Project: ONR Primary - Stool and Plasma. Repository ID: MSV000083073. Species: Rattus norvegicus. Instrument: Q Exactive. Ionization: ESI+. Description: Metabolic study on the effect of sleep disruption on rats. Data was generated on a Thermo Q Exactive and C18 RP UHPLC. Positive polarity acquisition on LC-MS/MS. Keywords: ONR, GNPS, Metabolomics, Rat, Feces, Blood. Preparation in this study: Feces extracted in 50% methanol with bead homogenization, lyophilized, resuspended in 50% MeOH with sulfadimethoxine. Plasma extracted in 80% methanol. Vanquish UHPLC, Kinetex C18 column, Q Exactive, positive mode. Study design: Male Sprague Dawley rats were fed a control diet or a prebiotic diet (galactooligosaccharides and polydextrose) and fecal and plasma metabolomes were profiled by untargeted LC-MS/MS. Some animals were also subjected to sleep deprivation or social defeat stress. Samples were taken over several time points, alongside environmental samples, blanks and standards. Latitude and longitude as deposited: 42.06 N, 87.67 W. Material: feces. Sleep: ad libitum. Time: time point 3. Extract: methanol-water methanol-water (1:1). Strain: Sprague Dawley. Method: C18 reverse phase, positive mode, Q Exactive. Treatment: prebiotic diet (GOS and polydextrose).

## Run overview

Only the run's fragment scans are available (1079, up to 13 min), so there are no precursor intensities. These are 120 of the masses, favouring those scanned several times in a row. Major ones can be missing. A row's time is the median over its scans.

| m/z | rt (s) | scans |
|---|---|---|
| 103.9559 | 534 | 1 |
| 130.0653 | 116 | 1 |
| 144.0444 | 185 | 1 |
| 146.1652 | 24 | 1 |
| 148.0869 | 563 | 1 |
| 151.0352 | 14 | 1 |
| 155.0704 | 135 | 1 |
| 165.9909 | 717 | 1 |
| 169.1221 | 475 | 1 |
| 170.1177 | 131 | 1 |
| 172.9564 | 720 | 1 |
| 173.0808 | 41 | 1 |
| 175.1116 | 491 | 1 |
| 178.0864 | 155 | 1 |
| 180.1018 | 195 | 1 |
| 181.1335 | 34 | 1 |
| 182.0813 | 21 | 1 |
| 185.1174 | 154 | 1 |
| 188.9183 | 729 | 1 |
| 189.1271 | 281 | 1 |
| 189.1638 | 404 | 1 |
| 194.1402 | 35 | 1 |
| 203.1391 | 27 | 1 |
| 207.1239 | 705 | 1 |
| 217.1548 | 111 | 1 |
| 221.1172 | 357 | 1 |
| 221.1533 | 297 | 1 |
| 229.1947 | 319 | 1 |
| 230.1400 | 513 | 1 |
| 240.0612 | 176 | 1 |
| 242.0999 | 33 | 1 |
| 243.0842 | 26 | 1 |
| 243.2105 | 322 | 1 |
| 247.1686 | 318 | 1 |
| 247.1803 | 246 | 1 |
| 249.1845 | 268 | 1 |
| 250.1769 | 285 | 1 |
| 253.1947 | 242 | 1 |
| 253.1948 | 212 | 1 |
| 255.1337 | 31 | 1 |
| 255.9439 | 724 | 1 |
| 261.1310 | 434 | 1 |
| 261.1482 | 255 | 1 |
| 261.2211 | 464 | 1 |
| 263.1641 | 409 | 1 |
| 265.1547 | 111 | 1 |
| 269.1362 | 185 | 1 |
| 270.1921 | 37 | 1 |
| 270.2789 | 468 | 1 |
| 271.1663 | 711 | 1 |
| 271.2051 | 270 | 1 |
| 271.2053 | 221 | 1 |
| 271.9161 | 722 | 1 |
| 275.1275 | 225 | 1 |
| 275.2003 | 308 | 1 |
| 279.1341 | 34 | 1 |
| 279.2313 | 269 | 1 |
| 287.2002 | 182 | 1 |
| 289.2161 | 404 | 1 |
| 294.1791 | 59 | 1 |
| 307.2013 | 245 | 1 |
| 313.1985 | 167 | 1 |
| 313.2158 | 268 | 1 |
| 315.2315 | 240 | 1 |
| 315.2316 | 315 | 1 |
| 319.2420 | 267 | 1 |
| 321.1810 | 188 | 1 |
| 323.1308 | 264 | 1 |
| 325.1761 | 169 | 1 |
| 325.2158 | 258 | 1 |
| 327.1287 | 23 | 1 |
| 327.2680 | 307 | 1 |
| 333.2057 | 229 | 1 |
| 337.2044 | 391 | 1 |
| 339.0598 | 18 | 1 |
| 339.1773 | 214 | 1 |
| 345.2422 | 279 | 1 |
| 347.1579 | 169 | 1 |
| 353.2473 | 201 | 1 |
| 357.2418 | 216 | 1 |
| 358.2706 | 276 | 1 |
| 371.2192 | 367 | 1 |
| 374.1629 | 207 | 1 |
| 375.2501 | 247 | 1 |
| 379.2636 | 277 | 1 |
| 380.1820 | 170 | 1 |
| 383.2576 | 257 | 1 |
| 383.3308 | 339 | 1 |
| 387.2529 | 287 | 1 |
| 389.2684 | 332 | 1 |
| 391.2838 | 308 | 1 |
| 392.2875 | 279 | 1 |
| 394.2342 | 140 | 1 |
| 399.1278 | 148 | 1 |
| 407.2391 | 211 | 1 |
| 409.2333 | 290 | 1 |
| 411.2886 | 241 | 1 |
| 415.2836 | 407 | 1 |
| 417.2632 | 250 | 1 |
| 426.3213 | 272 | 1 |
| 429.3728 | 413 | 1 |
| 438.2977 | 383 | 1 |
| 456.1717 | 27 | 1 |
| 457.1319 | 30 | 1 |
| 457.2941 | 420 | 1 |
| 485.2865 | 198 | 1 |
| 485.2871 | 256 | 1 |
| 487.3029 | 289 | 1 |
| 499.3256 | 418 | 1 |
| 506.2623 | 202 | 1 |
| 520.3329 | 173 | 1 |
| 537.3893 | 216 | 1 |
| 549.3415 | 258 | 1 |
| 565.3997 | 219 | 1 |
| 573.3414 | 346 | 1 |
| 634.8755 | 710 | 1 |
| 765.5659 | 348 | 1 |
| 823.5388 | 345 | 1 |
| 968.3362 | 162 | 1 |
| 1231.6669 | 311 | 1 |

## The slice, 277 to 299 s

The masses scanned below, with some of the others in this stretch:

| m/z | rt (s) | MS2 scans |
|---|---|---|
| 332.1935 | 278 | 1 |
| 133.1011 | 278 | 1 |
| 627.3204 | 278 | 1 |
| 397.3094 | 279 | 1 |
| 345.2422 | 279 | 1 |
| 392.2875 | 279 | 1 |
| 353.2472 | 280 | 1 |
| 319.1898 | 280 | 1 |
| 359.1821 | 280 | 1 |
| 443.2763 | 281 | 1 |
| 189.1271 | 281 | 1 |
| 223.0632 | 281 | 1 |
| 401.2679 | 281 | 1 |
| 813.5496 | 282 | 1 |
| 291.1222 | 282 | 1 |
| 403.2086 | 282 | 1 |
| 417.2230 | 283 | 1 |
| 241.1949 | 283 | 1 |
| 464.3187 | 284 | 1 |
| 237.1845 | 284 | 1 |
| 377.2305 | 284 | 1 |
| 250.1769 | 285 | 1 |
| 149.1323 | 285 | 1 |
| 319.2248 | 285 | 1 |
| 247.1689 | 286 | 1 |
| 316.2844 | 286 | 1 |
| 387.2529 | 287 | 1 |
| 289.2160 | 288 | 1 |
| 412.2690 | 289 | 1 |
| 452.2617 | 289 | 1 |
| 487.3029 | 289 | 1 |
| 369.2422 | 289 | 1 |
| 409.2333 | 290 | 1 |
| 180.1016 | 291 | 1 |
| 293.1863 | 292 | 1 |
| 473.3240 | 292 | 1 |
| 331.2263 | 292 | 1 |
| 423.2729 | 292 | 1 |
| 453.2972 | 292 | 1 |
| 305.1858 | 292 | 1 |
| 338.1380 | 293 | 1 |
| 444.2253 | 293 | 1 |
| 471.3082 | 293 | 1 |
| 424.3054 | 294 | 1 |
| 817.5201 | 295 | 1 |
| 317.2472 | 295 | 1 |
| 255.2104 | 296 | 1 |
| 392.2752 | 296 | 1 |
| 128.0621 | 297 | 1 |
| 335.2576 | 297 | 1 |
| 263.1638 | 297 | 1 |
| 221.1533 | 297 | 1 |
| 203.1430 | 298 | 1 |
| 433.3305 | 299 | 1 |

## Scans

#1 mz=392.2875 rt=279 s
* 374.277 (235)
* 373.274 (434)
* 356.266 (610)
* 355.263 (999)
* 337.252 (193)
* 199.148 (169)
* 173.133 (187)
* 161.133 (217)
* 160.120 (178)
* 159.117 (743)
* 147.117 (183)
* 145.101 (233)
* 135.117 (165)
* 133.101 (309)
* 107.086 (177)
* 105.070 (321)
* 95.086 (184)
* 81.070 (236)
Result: Ion formula C24H39O4+; adduct and structure open. The selected precursor is its M+1 isotope peak. Confidence 0.98.

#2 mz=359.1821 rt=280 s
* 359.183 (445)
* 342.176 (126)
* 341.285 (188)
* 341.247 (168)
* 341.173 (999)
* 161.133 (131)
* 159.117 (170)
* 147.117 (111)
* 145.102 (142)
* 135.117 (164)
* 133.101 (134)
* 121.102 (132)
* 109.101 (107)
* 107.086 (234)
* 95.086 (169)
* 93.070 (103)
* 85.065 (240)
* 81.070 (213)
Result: Tentative composition C19H28NaO5+. Confidence 0.53.
Peak assignments:
m/z 81.070 C6H9+
m/z 85.065 C5H9O+
m/z 93.070 C7H9+
m/z 95.086 C7H11+
m/z 107.086 C8H11+
m/z 109.101 C8H13+
m/z 121.102 C9H13+
m/z 133.101 C10H13+
m/z 135.117 C10H15+
m/z 145.102 C11H13+
m/z 147.117 C11H15+
m/z 159.117 C12H15+
m/z 161.133 C12H17+
m/z 341.173 C19H26NaO4+
m/z 359.183 C19H28NaO5+ (precursor)

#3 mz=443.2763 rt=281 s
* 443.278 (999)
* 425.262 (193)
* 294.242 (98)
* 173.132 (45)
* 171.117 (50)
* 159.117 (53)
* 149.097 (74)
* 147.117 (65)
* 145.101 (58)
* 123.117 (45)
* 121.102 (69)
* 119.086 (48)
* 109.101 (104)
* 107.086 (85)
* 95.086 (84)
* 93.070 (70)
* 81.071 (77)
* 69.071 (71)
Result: Tentative composition C25H40NaO5+. A better scan would help confirm this. Confidence 0.75.
Peak assignments:
m/z 69.071 C5H9+
m/z 81.071 C6H9+
m/z 93.070 C7H9+
m/z 95.086 C7H11+
m/z 107.086 C8H11+
m/z 109.101 C8H13+
m/z 119.086 C9H11+
m/z 121.102 C9H13+
m/z 123.117 C9H15+
m/z 145.101 C11H13+
m/z 147.117 C11H15+
m/z 149.097 C10H13O+
m/z 159.117 C12H15+
m/z 171.117 C13H15+
m/z 173.132 C13H17+
m/z 443.278 C25H40NaO5+ (precursor)

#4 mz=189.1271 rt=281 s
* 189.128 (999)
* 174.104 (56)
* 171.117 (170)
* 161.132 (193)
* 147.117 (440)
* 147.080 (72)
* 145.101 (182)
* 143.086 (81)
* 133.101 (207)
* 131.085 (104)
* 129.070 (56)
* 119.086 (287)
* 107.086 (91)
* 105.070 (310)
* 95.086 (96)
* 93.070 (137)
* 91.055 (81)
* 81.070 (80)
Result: Ion formula C13H17O+; adduct and structure open. Confidence 1.00.
Peak assignments:
m/z 81.070 C6H9+
m/z 91.055 C7H7+
m/z 93.070 C7H9+
m/z 95.086 C7H11+
m/z 105.070 C8H9+
m/z 107.086 C8H11+
m/z 119.086 C9H11+
m/z 129.070 C10H9+
m/z 131.085 C10H11+
m/z 133.101 C10H13+
m/z 143.086 C11H11+
m/z 145.101 C11H13+
m/z 147.080 C10H11O+
m/z 147.117 C11H15+
m/z 161.132 C12H17+
m/z 171.117 C13H15+
m/z 174.104 C12H14O+•
m/z 189.128 C13H17O+ (precursor)

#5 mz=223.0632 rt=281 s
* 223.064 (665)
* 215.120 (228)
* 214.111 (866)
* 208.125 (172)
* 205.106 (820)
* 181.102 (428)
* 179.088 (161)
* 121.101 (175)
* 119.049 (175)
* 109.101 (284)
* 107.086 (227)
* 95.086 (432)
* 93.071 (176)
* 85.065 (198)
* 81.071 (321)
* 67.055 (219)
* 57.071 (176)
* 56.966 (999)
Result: Fragments with one fitting formula: 107.086 C8H11+, 95.086 C7H11+, 93.071 C7H9+, 85.065 C5H9O+, 81.071 C6H9+, 67.055 C5H7+. No formula scored well. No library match.

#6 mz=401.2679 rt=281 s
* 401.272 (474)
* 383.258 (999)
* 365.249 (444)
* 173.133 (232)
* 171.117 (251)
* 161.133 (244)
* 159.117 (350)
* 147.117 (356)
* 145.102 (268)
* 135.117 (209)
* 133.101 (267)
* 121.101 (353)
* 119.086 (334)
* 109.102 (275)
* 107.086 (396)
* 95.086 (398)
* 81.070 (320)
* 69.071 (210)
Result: Level 3: related to the [M+H]+ ion of Bufalin, CC12CCC(O)CC1CCC1C2CCC2(C)C(c3ccc(=O)oc3)CCC12O, with +CH2 (+14.0157 Da). Ion C25H37O4+, neutral C25H36O4. The formula is firmer than the structure.
Peak assignments:
m/z 81.070 C6H9+
m/z 95.086 C7H11+
m/z 107.086 C8H11+
m/z 109.102 C8H13+
m/z 119.086 C9H11+
m/z 121.101 C9H13+
m/z 133.101 C10H13+
m/z 135.117 C10H15+
m/z 145.102 C11H13+
m/z 147.117 C11H15+
m/z 159.117 C12H15+
m/z 161.133 C12H17+
m/z 171.117 C13H15+
m/z 173.133 C13H17+
m/z 365.249 C25H33O2+
m/z 383.258 C25H35O3+
m/z 401.272 C25H37O4+ (precursor)

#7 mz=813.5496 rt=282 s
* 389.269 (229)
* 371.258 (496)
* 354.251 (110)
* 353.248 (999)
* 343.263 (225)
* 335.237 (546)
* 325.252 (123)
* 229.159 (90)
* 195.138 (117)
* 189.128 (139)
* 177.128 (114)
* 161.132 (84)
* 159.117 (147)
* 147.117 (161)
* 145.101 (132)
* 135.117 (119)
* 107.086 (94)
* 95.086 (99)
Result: Ion formula C48H77O10+; adduct and structure open. Confidence 0.92. Likely class: Steroids and steroid derivatives.
Structure candidates for C24H38O5 [2M+H]+, most likely first:
14% CC(CCC(=O)O)C1CCC2C3C(O)C(=O)C4CC(O)CCC4(C)C3CCC12C
86% none of these
Peak assignments:
m/z 95.086 C7H11+
m/z 107.086 C8H11+
m/z 135.117 C10H15+
m/z 145.101 C11H13+
m/z 147.117 C11H15+
m/z 159.117 C12H15+
m/z 161.132 C12H17+
m/z 177.128 C12H17O+
m/z 189.128 C13H17O+
m/z 195.138 C12H19O2+
m/z 229.159 C16H21O+
m/z 325.252 C23H33O+
m/z 335.237 C24H31O+
m/z 343.263 C23H35O2+
m/z 353.248 C24H33O2+
m/z 371.258 C24H35O3+
m/z 389.269 C24H37O4+

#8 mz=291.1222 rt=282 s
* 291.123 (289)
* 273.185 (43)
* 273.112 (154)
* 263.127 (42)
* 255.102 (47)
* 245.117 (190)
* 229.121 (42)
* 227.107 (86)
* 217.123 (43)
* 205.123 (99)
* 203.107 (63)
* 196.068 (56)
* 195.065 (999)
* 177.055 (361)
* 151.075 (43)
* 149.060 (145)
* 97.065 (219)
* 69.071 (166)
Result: C16H19O5+; most likely C16H18O5 as [M+H]+. No structure assigned. Confidence 0.81.
Peak assignments:
m/z 69.071 C5H9+
m/z 97.065 C6H9O+
m/z 149.060 C9H9O2+
m/z 151.075 C9H11O2+
m/z 177.055 C10H9O3+
m/z 195.065 C10H11O4+
m/z 203.107 C13H15O2+
m/z 205.123 C13H17O2+
m/z 217.123 C14H17O2+
m/z 227.107 C15H15O2+
m/z 245.117 C15H17O3+
m/z 255.102 C16H15O3+
m/z 273.112 C16H17O4+
m/z 291.123 C16H19O5+ (precursor)

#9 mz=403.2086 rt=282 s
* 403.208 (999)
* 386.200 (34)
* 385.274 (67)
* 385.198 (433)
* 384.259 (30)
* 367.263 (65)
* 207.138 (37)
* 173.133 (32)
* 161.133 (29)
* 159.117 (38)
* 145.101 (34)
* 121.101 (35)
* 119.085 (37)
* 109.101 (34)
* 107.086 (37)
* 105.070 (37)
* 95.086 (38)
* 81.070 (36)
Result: C21H32NaO6+; most likely C21H32O6 as [M+Na]+. No structure assigned. Confidence 0.74.
Peak assignments:
m/z 81.070 C6H9+
m/z 95.086 C7H11+
m/z 105.070 C8H9+
m/z 107.086 C8H11+
m/z 109.101 C8H13+
m/z 119.085 C9H11+
m/z 121.101 C9H13+
m/z 145.101 C11H13+
m/z 159.117 C12H15+
m/z 161.133 C12H17+
m/z 173.133 C13H17+
m/z 207.138 C13H19O2+
m/z 385.198 C21H30NaO5+
m/z 403.208 C21H32NaO6+ (precursor)

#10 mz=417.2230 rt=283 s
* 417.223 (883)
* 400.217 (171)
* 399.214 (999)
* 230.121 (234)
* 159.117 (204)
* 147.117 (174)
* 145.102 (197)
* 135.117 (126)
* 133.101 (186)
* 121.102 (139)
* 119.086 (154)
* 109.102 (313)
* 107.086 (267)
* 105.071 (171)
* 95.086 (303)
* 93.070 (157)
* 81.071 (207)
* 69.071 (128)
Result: C19H33N2O8+ fits the precursor's mass; [M+H]+ of C19H32N2O8. Structure not assigned.
Peak assignments:
m/z 69.071 C5H9+
m/z 81.071 C6H9+
m/z 93.070 C7H9+
m/z 95.086 C7H11+
m/z 105.071 C8H9+
m/z 107.086 C8H11+
m/z 109.102 C8H13+
m/z 119.086 C9H11+
m/z 121.102 C9H13+
m/z 133.101 C10H13+
m/z 135.117 C10H15+
m/z 145.102 C11H13+
m/z 147.117 C11H15+
m/z 159.117 C12H15+
m/z 399.214 C19H31N2O7+
m/z 417.223 C19H33N2O8+ (precursor)

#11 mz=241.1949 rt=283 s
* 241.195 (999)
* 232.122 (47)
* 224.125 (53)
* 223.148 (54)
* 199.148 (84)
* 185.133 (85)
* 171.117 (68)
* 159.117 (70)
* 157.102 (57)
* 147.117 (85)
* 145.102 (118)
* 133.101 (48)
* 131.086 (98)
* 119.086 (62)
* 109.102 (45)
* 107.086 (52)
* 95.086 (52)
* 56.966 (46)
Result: C18H25+; most likely C18H28O2 as [M+H-2H2O]+. No structure assigned. Confidence 0.79.
Structure candidates, most likely first:
20% 19 norandrosterone, CC12CCC3C4CCC(O)CC4CCC3C1CCC2=O as [M+H-2H2O]+
8% CC1=C2CCC3C4=C(CCC3C2CC1)CC(O)CC4 as [M+H-H2O]+
3% CC12CCC3C4=C(CCCC4)CCC3C1CCC2=O as [M+H-H2O]+
69% none of these
Peak assignments:
m/z 95.086 C7H11+
m/z 107.086 C8H11+
m/z 109.102 C8H13+
m/z 119.086 C9H11+
m/z 131.086 C10H11+
m/z 133.101 C10H13+
m/z 145.102 C11H13+
m/z 147.117 C11H15+
m/z 157.102 C12H13+
m/z 159.117 C12H15+
m/z 171.117 C13H15+
m/z 185.133 C14H17+
m/z 199.148 C15H19+
m/z 241.195 C18H25+ (precursor)

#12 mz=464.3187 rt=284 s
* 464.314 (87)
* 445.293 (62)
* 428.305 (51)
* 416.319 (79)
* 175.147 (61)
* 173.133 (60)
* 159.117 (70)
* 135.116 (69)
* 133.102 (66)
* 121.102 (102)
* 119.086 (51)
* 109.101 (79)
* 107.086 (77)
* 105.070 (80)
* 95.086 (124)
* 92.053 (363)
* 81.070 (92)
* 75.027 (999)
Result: Tentative composition C27H46NO3S+. Confidence 0.69.
Structure candidates, most likely first:
11% CSCCNC(=O)CCC(C)C1CCC2C3C(O)CC4CC(=O)CCC4(C)C3CCC12C as [M+H]+ (in silico)
4% CSCCNC(=O)CCC(C)C1CCC2C3C(O)C(O)C4CC(O)CCC4(C)C3CCC12C as [M+H-H2O]+
85% none of these
Peak assignments:
m/z 75.027 C3H7S+
m/z 81.070 C6H9+
m/z 92.053 C3H10NS+
m/z 95.086 C7H11+
m/z 105.070 C8H9+
m/z 107.086 C8H11+
m/z 109.101 C8H13+
m/z 119.086 C9H11+
m/z 121.102 C9H13+
m/z 133.102 C10H13+
m/z 135.116 C10H15+
m/z 159.117 C12H15+
m/z 173.133 C13H17+

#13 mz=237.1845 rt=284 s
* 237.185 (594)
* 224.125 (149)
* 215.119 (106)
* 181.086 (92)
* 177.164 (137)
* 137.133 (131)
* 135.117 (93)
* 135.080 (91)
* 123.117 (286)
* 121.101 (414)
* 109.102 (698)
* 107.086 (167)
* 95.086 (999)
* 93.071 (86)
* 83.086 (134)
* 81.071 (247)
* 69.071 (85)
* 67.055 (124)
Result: C15H25O2+; most likely C15H24O2 as [M+H]+. No structure assigned. Confidence 0.71.
Structure candidates for C15H24O2 [M+H]+, most likely first:
9% farnesoic acid, CC(C)=CCCC(C)=CCCC(C)=CC(=O)O
5% Sanghuanglin, C=C1CCCC(C)(C)C1CCC(C)=CC(=O)O
86% none of these
Peak assignments:
m/z 67.055 C5H7+
m/z 69.071 C5H9+
m/z 81.071 C6H9+
m/z 83.086 C6H11+
m/z 93.071 C7H9+
m/z 95.086 C7H11+
m/z 107.086 C8H11+
m/z 109.102 C8H13+
m/z 121.101 C9H13+
m/z 123.117 C9H15+
m/z 135.080 C9H11O+
m/z 135.117 C10H15+
m/z 137.133 C10H17+
m/z 177.164 C13H21+
m/z 237.185 C15H25O2+ (precursor)

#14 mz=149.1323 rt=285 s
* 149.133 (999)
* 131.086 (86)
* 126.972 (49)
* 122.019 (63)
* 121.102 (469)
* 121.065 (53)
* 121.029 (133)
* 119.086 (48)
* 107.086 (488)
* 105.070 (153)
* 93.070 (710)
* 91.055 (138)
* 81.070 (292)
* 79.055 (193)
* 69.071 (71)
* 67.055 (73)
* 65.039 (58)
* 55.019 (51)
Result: Ion formula C11H17+; adduct and structure open. Confidence 1.00.
Peak assignments:
m/z 65.039 C5H5+
m/z 67.055 C5H7+
m/z 69.071 C5H9+
m/z 79.055 C6H7+
m/z 81.070 C6H9+
m/z 91.055 C7H7+
m/z 93.070 C7H9+
m/z 105.070 C8H9+
m/z 107.086 C8H11+
m/z 119.086 C9H11+
m/z 121.102 C9H13+
m/z 149.133 C11H17+ (precursor)

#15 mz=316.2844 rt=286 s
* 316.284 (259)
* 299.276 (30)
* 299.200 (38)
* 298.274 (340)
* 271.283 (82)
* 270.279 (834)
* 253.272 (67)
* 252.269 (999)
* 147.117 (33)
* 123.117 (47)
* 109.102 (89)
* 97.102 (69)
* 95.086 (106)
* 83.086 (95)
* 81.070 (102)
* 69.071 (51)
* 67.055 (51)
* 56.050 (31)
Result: C18H38NO3+; most likely C18H37NO3 as [M+H]+. No structure assigned. Confidence 0.99.
Peak assignments:
m/z 67.055 C5H7+
m/z 69.071 C5H9+
m/z 81.070 C6H9+
m/z 83.086 C6H11+
m/z 95.086 C7H11+
m/z 97.102 C7H13+
m/z 109.102 C8H13+
m/z 123.117 C9H15+
m/z 252.269 C17H34N+
m/z 270.279 C17H36NO+
m/z 298.274 C18H36NO2+
m/z 316.284 C18H38NO3+ (precursor)

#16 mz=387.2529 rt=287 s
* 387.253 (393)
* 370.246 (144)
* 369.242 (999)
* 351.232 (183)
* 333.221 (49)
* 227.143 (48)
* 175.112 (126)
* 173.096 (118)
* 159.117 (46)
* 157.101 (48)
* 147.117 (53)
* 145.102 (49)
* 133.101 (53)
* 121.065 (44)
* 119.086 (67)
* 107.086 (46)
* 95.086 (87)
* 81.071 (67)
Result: Level 3: related to the [M+H-2H2O]+ ion of 3a,4b,7a-trihydroxy-5b-cholanoic acid, CC(CCC(=O)O)C1CCC2C3C(O)CC4C(O)C(O)CCC4(C)C3CCC12C, with +O -H2 (+13.9793 Da). That gives C24H35O4+. The formula is firmer than the structure.
Peak assignments:
m/z 95.086 C7H11+
m/z 107.086 C8H11+
m/z 119.086 C9H11+
m/z 121.065 C8H9O+
m/z 133.101 C10H13+
m/z 145.102 C11H13+
m/z 147.117 C11H15+
m/z 157.101 C12H13+
m/z 159.117 C12H15+
m/z 173.096 C12H13O+
m/z 175.112 C12H15O+
m/z 227.143 C16H19O+
m/z 333.221 C24H29O+
m/z 351.232 C24H31O2+
m/z 369.242 C24H33O3+
m/z 387.253 C24H35O4+ (precursor)

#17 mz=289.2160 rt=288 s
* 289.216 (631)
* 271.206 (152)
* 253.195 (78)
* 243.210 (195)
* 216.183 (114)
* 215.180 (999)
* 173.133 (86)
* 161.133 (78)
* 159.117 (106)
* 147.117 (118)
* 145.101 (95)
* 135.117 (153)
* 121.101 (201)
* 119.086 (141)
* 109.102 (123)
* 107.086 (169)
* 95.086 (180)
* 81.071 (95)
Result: Ion formula C19H29O2+; adduct and structure open. Confidence 1.00.
Peak assignments:
m/z 81.071 C6H9+
m/z 95.086 C7H11+
m/z 107.086 C8H11+
m/z 109.102 C8H13+
m/z 119.086 C9H11+
m/z 121.101 C9H13+
m/z 135.117 C10H15+
m/z 145.101 C11H13+
m/z 147.117 C11H15+
m/z 159.117 C12H15+
m/z 161.133 C12H17+
m/z 173.133 C13H17+
m/z 215.180 C16H23+
m/z 253.195 C19H25+
m/z 271.206 C19H27O+
m/z 289.216 C19H29O2+ (precursor)

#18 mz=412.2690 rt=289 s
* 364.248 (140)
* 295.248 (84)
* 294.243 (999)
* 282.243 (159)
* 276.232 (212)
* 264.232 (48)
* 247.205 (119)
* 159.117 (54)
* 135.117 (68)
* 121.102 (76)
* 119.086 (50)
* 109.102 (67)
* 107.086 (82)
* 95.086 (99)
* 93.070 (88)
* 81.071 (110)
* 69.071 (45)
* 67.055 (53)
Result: Ion formula C22H38NO6+; adduct and structure open. Confidence 0.97.
Peak assignments:
m/z 67.055 C5H7+
m/z 69.071 C5H9+
m/z 81.071 C6H9+
m/z 93.070 C7H9+
m/z 95.086 C7H11+
m/z 107.086 C8H11+
m/z 109.102 C8H13+
m/z 119.086 C9H11+
m/z 121.102 C9H13+
m/z 135.117 C10H15+
m/z 159.117 C12H15+
m/z 247.205 C17H27O+
m/z 264.232 C17H30NO+
m/z 276.232 C18H30NO+
m/z 282.243 C17H32NO2+
m/z 294.243 C18H32NO2+
m/z 364.248 C21H34NO4+

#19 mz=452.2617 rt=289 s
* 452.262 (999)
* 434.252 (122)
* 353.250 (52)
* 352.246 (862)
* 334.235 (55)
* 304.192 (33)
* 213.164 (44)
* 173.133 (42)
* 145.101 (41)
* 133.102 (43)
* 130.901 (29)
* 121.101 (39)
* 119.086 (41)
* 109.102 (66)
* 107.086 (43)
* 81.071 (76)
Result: C22H39NNaO7+ fits the precursor's mass; [M+Na]+ of C22H39NO7. Structure not assigned.
Peak assignments:
m/z 81.071 C6H9+
m/z 107.086 C8H11+
m/z 109.102 C8H13+
m/z 119.086 C9H11+
m/z 121.101 C9H13+
m/z 133.102 C10H13+
m/z 145.101 C11H13+
m/z 173.133 C13H17+
m/z 213.164 C16H21+
m/z 334.235 C18H33NNaO3+
m/z 352.246 C18H35NNaO4+
m/z 434.252 C22H37NNaO6+
m/z 452.262 C22H39NNaO7+ (precursor)

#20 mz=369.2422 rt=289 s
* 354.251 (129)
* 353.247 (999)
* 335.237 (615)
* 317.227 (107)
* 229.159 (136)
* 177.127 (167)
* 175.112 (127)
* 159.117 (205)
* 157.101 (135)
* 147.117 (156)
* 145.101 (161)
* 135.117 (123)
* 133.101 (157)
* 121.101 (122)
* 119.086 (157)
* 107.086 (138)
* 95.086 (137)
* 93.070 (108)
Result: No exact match. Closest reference: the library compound, CC(CCC(=O)O)C1CCC2C3C(=O)CC4CC(=O)CCC4(C)C3CCC12C ([M+H-H2O]+ 371.2581), shifted by -2.0157 (-H2). That gives C24H33O3+. The formula is firmer than the structure.
Peak assignments:
m/z 107.086 C8H11+
m/z 119.086 C9H11+
m/z 121.101 C9H13+
m/z 133.101 C10H13+
m/z 135.117 C10H15+
m/z 145.101 C11H13+
m/z 147.117 C11H15+
m/z 157.101 C12H13+
m/z 159.117 C12H15+
m/z 175.112 C12H15O+
m/z 177.127 C12H17O+
m/z 229.159 C16H21O+

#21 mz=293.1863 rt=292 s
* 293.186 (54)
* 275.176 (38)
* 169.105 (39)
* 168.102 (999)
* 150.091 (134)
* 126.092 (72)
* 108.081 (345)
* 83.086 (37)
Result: Ion formula C16H25N2O3+; adduct and structure open. Confidence 0.98.
Peak assignments:
m/z 108.081 C7H10N+
m/z 126.092 C7H12NO+
m/z 150.091 C9H12NO+
m/z 168.102 C9H14NO2+
m/z 293.186 C16H25N2O3+ (precursor)

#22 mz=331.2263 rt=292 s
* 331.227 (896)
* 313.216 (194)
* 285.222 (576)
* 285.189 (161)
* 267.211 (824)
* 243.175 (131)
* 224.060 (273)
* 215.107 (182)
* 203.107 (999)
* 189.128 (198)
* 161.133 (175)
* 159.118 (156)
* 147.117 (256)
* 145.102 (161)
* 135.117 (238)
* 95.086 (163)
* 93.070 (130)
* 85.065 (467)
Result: Ion formula C21H31O3+; adduct and structure open. Confidence 0.99.
Peak assignments:
m/z 85.065 C5H9O+
m/z 93.070 C7H9+
m/z 95.086 C7H11+
m/z 135.117 C10H15+
m/z 145.102 C11H13+
m/z 147.117 C11H15+
m/z 159.118 C12H15+
m/z 161.133 C12H17+
m/z 189.128 C13H17O+
m/z 203.107 C13H15O2+
m/z 215.107 C14H15O2+
m/z 243.175 C17H23O+
m/z 267.211 C20H27+
m/z 285.222 C20H29O+
m/z 313.216 C21H29O2+
m/z 331.227 C21H31O3+ (precursor)

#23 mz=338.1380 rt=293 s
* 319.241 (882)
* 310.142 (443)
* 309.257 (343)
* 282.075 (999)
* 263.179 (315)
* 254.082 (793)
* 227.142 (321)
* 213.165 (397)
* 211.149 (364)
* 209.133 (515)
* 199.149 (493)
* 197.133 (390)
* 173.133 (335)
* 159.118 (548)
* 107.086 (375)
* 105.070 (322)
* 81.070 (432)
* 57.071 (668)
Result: Mass differences fit C4H8 to 282.075. Fragments with one fitting formula: 173.133 C13H17+, 107.086 C8H11+, 105.070 C8H9+, 81.070 C6H9+. No formula scored well. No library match.

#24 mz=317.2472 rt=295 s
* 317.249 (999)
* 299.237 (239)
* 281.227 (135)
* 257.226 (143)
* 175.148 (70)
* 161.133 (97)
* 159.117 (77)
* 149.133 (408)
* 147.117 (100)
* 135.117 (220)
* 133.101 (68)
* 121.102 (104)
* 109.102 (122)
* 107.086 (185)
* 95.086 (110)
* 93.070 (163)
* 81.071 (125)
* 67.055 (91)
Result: Ion formula C21H33O2+; adduct and structure open. Confidence 1.00.
Peak assignments:
m/z 67.055 C5H7+
m/z 81.071 C6H9+
m/z 93.070 C7H9+
m/z 95.086 C7H11+
m/z 107.086 C8H11+
m/z 109.102 C8H13+
m/z 121.102 C9H13+
m/z 133.101 C10H13+
m/z 135.117 C10H15+
m/z 147.117 C11H15+
m/z 149.133 C11H17+
m/z 159.117 C12H15+
m/z 161.133 C12H17+
m/z 175.148 C13H19+
m/z 257.226 C19H29+
m/z 281.227 C21H29+
m/z 299.237 C21H31O+
m/z 317.249 C21H33O2+ (precursor)

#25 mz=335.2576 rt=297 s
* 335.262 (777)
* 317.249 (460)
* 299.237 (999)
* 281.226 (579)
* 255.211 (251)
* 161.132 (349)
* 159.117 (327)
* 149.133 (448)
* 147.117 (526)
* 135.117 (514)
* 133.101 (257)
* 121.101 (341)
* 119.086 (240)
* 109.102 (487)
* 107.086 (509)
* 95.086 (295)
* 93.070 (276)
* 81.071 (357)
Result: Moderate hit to 11-Keto-pregnanediol, CC(O)C1CCC2C3CCC4CC(O)CCC4(C)C3C(=O)CC12C; C21H34O3 as [M+H]+. The formula is firmer than the structure.
Peak assignments:
m/z 95.086 C7H11+
m/z 107.086 C8H11+
m/z 109.102 C8H13+
m/z 119.086 C9H11+
m/z 121.101 C9H13+
m/z 133.101 C10H13+
m/z 135.117 C10H15+
m/z 147.117 C11H15+
m/z 149.133 C11H17+
m/z 159.117 C12H15+
m/z 161.132 C12H17+
m/z 255.211 C19H27+
m/z 281.226 C21H29+
m/z 299.237 C21H31O+
m/z 317.249 C21H33O2+
m/z 335.262 C21H35O3+ (precursor)

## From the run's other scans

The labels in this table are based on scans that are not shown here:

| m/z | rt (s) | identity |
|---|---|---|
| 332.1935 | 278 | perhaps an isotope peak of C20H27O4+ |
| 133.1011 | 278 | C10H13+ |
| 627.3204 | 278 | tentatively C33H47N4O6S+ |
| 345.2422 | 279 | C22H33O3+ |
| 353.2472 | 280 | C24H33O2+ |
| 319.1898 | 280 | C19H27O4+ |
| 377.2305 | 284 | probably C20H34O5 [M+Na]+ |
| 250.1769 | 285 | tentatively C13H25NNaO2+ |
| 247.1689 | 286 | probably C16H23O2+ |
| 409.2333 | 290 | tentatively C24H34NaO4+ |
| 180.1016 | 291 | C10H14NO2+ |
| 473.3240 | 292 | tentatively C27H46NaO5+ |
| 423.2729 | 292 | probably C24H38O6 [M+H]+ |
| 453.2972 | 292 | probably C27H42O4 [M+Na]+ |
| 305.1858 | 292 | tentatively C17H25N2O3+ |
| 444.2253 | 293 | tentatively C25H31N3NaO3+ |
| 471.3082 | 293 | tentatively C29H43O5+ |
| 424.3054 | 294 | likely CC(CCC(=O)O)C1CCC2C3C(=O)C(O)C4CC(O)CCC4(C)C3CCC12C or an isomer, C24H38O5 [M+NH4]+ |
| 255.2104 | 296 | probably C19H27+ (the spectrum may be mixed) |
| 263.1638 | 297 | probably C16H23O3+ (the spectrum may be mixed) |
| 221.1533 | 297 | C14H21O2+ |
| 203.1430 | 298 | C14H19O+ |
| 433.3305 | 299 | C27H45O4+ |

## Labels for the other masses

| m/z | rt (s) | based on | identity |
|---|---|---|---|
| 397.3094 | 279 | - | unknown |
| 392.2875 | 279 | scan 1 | perhaps an isotope peak of C24H39O4+ |
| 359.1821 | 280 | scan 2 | tentatively C19H28NaO5+ |
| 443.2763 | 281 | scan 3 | tentatively C25H40NaO5+ |
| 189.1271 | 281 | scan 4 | C13H17O+ |
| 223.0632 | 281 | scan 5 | unknown |
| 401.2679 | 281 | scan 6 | probably C25H36O4 [M+H]+ |
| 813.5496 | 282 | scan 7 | C48H77O10+ |
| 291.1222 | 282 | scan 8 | probably C16H18O5 [M+H]+ |
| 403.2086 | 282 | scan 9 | probably C21H32O6 [M+Na]+ |
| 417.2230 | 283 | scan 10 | probably C19H32N2O8 [M+H]+ |
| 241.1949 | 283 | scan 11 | probably C18H28O2 [M+H-2H2O]+ |
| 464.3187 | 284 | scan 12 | tentatively C27H46NO3S+ |
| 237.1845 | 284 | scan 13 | probably C15H24O2 [M+H]+ |
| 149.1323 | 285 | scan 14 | C11H17+ |
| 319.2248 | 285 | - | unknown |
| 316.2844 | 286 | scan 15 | probably C18H37NO3 [M+H]+ |
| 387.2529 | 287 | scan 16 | C24H35O4+ |
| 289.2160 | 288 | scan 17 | C19H29O2+ |
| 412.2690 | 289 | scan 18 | C22H38NO6+ |
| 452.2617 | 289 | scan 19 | probably C22H39NO7 [M+Na]+ |
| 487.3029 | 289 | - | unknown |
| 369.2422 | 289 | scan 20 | C24H33O3+ |
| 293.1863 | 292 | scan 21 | C16H25N2O3+ |
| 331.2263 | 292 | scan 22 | C21H31O3+ |
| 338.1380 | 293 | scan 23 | unknown |
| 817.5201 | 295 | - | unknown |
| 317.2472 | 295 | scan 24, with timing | probably [M+H-H2O]+ of the molecule that gives 335.2576 (tentatively 11-Keto-pregnanediol or an isomer) |
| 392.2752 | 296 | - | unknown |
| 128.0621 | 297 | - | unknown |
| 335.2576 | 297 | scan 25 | tentatively 11-Keto-pregnanediol or an isomer, C21H34O3 [M+H]+ |

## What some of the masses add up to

- At 297 s, 2 masses probably come from one molecule, tentatively 11-Keto-pregnanediol or an isomer (C21H34O3): 335.2576 [M+H]+ and 317.2472 [M+H-H2O]+.